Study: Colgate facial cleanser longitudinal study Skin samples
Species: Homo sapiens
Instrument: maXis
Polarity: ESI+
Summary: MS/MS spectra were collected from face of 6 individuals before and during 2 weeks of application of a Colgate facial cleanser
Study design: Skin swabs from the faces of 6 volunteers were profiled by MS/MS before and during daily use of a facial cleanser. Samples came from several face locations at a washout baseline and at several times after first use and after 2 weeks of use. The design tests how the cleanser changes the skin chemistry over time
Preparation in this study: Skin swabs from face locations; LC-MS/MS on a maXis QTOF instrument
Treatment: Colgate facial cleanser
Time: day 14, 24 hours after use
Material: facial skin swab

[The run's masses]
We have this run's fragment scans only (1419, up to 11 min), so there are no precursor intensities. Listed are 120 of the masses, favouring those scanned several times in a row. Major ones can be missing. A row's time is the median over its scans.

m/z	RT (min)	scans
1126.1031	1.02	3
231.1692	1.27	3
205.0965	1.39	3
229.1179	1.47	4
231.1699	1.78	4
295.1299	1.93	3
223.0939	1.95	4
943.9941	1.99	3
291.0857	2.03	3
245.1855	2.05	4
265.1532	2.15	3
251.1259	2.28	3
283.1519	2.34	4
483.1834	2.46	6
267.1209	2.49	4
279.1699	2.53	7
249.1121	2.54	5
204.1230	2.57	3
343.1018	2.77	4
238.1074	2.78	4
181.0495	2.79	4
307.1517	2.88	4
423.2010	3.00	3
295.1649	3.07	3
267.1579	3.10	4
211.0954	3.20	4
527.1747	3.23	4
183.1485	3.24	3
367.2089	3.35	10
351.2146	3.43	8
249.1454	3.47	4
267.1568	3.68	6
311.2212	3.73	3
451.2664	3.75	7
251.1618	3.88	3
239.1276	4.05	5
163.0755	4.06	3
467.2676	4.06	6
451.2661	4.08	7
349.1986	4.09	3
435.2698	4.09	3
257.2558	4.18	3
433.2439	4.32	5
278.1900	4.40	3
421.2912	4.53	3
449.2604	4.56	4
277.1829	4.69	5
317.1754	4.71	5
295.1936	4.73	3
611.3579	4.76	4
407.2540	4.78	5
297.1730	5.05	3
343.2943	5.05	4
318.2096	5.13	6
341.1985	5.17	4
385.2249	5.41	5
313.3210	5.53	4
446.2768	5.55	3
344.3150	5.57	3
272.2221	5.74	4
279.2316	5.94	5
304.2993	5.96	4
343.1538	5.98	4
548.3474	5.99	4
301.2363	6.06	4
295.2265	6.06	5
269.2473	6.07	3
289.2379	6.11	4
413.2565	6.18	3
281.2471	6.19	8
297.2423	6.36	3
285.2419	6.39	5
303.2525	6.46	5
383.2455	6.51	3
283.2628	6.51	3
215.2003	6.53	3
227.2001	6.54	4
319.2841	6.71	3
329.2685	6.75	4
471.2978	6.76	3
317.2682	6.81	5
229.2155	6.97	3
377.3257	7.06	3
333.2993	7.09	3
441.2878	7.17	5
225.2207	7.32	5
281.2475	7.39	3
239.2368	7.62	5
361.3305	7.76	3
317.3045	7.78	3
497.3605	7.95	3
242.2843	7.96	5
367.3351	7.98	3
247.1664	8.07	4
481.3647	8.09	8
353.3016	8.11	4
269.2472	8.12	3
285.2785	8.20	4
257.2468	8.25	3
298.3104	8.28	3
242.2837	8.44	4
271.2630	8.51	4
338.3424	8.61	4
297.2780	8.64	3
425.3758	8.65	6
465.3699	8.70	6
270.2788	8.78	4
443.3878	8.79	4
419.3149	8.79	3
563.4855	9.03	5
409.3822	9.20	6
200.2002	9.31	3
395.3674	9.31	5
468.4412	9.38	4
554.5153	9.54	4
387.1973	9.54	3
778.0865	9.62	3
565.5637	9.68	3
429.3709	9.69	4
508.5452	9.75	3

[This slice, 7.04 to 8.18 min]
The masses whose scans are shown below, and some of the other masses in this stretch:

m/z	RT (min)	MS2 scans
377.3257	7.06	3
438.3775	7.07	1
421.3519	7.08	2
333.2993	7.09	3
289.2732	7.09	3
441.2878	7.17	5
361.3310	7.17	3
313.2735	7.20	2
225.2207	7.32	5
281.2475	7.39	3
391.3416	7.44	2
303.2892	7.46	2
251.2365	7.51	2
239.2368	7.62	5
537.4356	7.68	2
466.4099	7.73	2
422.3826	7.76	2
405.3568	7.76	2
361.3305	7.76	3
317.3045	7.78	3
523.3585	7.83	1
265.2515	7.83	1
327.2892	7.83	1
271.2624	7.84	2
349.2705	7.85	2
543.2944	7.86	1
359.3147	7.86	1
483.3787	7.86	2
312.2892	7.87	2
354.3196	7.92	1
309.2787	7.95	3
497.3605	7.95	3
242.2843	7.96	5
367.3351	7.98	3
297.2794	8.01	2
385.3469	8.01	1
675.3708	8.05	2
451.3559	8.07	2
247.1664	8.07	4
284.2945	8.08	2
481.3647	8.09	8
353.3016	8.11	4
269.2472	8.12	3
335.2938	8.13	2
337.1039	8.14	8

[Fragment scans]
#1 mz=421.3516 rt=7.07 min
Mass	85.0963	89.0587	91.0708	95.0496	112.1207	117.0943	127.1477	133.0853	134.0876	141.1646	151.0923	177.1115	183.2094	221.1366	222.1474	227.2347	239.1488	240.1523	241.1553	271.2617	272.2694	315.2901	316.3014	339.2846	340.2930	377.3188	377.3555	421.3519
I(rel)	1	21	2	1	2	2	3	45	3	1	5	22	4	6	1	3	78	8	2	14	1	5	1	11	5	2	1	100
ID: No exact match. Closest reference: Laureth-5, CCCCCCCCCCCCOCCOCCOCCOCCOCCO ([M+H]+ 407.3367), shifted by +14.0157 (+CH2). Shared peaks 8, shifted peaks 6. So [M+H]+ of C23H48O6. Treat the relationship as a lead only.
Assigned peaks:
  421.3519 precursor
  239.1488 C10H23O6+ loss of C13H26
  183.2094 C13H27+
  141.1646 C10H21+
  127.1477 C9H19+

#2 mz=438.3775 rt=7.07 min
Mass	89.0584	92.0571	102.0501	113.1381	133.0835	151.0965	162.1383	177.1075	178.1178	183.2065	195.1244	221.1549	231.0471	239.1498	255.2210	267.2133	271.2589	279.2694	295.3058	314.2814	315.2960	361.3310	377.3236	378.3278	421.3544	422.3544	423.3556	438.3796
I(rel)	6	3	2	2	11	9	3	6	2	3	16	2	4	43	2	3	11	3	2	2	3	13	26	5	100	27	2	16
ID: Elutes with scan 1, and together they fit one molecule, C23H48O6, as [M+H]+ there and [M+NH4]+ here. The ion is then C23H52NO6+.
Assigned peaks:
  438.3796 precursor
  421.3544 C23H49O6+ loss of NH3
  377.3236 C21H45O5+ loss of C2H7NO
  361.3310 C21H45O4+ loss of C2H7NO2
  239.1498 C10H23O6+ loss of C13H29N
  151.0965 C6H15O4+
Candidates for C23H48O6 [M+NH4]+, with the chance of each:
  2-[2-[2-[2-(2-tridecoxyethoxy)ethoxy]ethoxy]ethoxy]ethanol, CCCCCCCCCCCCCOCCOCCOCCOCCOCCO, p=37%
  CCCCCCCCCCC(C)COCCOCCOCCOCCOCCO (in silico), p=3%
  not listed, p=60%

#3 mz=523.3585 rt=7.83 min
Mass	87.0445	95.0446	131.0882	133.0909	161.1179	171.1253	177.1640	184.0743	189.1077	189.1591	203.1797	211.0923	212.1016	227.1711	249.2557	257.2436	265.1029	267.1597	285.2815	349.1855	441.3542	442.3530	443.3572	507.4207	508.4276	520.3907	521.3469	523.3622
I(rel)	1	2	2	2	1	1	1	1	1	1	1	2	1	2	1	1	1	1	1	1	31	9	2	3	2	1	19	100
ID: Best ion formula, uncertain: C28H52NaO7+.
Assigned peaks:
  523.3622 precursor
  267.1597 C15H23O4+
  211.0923 C9H16NaO4+
  203.1797 C15H23+
  177.1640 C13H21+
  161.1179 C8H17O3+

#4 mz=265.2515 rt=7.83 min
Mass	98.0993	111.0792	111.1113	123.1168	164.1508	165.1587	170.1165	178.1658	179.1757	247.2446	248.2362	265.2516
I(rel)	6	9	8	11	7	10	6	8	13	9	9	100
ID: Ion formula C18H33O+; adduct and structure open. A better scan would help confirm this.

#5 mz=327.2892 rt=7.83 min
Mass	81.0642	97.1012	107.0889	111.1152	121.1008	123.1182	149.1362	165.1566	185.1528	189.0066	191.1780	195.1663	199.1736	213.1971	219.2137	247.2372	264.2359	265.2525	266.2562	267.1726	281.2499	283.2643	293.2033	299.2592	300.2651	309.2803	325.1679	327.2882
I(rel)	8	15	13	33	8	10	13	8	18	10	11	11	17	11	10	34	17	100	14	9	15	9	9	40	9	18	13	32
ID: Ion formula C20H39O3+; adduct and structure open.

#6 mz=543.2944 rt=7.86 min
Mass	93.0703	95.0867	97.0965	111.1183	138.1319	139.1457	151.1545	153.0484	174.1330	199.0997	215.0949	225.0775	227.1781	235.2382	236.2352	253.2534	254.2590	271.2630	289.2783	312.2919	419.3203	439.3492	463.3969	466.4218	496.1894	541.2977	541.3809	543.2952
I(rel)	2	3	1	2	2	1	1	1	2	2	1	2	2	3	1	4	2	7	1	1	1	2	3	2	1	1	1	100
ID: By mass alone: 95.0867 C7H11+, 93.0703 C7H9+.

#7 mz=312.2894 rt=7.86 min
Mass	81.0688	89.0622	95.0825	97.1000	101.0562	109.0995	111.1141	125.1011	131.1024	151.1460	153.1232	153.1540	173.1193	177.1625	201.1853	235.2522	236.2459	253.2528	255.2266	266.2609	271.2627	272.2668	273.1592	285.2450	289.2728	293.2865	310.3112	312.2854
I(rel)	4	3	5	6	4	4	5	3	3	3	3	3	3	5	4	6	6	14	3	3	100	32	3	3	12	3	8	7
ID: Ion formula C19H38NO2+; adduct and structure open. A better scan would help confirm this. (p = 0.93).
Assigned peaks:
  271.2627 C17H35O2+ loss of C2H3N
  253.2528 C17H33O+ loss of C2H5NO
  97.1000 C7H13+
  81.0688 C6H9+

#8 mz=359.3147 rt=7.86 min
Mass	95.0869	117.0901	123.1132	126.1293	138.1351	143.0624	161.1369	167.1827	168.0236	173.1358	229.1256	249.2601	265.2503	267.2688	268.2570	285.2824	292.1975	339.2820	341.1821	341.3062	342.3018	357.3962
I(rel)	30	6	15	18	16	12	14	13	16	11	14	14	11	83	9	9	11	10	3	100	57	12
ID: Ion formula C21H43O4+; adduct and structure open. A better scan would help confirm this.

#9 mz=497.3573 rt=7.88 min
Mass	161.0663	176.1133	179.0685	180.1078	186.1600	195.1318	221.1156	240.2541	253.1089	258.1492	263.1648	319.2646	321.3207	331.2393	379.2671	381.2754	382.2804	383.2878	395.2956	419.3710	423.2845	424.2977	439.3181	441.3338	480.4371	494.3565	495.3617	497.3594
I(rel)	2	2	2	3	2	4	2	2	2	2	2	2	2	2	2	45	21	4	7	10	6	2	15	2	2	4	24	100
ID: Likely formula C30H50O4 ([M+Na]+, ion C30H50NaO4+). A better scan would help confirm this. (p = 0.85).
Assigned peaks:
  497.3594 precursor
  423.2845 C26H40NaO3+ loss of C4H10O
  395.2956 C27H39O2+
  381.2754 C24H38NaO2+ loss of C6H12O2
  263.1648 C16H23O3+

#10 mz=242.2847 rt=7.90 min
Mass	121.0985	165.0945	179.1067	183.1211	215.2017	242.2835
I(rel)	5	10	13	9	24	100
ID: Best ion formula, uncertain: C16H36N+.

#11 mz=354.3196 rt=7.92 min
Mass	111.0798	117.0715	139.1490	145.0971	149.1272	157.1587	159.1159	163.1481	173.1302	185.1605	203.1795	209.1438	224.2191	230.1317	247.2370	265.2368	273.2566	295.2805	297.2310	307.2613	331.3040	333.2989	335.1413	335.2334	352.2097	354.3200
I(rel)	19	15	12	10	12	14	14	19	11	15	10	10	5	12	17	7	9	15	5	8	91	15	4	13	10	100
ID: By mass alone: 149.1272 C6H17N2O2+, 139.1490 C10H19+.

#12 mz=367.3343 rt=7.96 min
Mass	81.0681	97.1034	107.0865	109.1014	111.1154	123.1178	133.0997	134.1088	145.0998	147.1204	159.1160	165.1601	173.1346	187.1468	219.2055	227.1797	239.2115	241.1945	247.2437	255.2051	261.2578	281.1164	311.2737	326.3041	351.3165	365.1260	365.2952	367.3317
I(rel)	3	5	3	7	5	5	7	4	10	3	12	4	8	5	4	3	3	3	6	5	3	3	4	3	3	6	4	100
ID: Neutral losses: C4H8 to 311.2737. By mass alone: 123.1178 C9H15+, 111.1154 C8H15+, 109.1014 C8H13+, 107.0865 C8H11+.

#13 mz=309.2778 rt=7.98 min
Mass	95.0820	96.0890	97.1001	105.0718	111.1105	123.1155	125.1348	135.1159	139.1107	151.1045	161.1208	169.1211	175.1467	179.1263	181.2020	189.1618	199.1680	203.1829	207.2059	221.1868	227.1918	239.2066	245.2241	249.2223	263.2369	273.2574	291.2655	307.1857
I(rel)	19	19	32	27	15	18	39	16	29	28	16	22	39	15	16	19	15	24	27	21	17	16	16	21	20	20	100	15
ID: Ion formula C20H37O2+; adduct and structure open. Much of the strong signal is not assigned to this ion.

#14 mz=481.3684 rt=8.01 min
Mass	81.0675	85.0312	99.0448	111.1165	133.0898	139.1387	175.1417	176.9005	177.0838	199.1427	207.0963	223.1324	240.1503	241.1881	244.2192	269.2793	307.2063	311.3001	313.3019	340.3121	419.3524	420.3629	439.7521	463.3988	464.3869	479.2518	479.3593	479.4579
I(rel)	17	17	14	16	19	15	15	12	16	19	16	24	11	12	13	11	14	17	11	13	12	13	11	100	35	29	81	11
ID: By mass alone: 111.1165 C8H15+, 99.0448 C5H7O2+.

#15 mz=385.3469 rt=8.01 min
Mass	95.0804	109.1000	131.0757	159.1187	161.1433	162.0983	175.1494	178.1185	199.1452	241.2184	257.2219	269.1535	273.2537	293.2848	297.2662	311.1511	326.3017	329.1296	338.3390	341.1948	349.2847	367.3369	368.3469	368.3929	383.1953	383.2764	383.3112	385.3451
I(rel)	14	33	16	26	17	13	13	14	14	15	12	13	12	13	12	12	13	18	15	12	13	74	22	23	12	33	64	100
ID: Best ion formula, uncertain: C27H45O+. Much of the strong signal is not assigned to this ion.

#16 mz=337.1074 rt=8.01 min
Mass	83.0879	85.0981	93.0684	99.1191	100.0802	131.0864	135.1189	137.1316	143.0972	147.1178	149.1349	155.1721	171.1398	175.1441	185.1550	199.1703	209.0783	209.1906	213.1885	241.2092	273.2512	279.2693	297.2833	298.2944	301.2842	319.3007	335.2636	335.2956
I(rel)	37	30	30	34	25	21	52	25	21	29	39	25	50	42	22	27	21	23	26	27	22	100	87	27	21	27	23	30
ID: By mass alone: 147.1178 C11H15+, 131.0864 C10H11+.

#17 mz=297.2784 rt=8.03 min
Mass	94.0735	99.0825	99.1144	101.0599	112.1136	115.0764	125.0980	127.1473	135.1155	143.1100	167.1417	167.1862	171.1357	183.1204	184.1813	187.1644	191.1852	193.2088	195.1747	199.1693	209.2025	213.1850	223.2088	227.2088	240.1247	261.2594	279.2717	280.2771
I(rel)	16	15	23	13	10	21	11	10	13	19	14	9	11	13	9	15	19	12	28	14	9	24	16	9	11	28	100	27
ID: Ion formula C19H37O2+; adduct and structure open.

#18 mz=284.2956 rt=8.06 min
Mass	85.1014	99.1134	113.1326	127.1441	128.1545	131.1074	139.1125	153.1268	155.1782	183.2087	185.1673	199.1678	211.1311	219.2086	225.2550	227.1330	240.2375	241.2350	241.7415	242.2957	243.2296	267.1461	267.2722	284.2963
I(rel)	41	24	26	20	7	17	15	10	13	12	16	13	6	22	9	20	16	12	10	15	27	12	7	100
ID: Ion formula C18H38NO+; adduct and structure open.

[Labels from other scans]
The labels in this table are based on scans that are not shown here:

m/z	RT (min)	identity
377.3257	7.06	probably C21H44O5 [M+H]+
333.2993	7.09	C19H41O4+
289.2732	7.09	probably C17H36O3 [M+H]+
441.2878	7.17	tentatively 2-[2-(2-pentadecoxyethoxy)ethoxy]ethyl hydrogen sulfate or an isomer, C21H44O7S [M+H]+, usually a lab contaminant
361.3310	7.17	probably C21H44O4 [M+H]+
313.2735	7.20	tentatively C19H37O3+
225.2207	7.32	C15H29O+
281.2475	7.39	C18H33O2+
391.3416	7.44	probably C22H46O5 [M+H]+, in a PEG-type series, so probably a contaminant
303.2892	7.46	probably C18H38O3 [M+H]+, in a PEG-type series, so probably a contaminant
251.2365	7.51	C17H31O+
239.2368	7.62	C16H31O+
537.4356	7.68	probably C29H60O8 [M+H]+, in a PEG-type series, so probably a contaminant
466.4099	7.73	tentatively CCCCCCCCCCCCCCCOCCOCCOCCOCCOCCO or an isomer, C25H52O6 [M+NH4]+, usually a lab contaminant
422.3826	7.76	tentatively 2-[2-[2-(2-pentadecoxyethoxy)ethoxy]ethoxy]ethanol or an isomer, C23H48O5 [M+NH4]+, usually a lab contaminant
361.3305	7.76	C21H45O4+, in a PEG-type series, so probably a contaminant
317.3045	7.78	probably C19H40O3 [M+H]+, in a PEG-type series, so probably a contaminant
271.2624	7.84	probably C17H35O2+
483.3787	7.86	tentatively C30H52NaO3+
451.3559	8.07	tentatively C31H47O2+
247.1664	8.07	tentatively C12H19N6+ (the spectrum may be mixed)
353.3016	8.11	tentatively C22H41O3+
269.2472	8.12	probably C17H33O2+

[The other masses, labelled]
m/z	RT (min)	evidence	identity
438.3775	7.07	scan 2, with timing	probably [M+NH4]+ of the molecule that gives 421.3519 (C23H48O6)
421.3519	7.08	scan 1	probably C23H48O6 [M+H]+
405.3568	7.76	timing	probably [M+H]+ of the molecule that gives 422.3826 (C23H48O5), usually a lab contaminant
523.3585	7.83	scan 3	tentatively C28H52NaO7+
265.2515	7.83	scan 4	probably C18H33O+
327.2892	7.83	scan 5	probably C20H39O3+
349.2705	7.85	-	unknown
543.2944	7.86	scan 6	unknown
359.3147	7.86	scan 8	probably C21H43O4+
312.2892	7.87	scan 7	probably C19H38NO2+
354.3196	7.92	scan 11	unknown
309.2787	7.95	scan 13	probably C20H37O2+ (the spectrum may be mixed)
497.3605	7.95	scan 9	probably C30H50O4 [M+Na]+
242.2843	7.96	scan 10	tentatively C16H36N+
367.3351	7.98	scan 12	unknown
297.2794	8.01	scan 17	probably C19H37O2+
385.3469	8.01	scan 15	tentatively C27H45O+ (the spectrum may be mixed)
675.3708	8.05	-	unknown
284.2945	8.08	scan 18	probably C18H38NO+
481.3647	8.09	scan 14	unknown
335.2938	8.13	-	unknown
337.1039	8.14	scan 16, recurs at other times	unknown (perhaps background, or a peak's tail)

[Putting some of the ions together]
- At 7.08 min, 2 masses probably come from one molecule, C23H48O6: 421.3519 [M+H]+ and 438.3775 [M+NH4]+.
- At 7.76 min, 2 masses probably come from one molecule, tentatively 2-[2-[2-(2-pentadecoxyethoxy)ethoxy]ethoxy]ethanol or an isomer (C23H48O5), usually a lab contaminant: 422.3826 [M+NH4]+ and 405.3568 [M+H]+.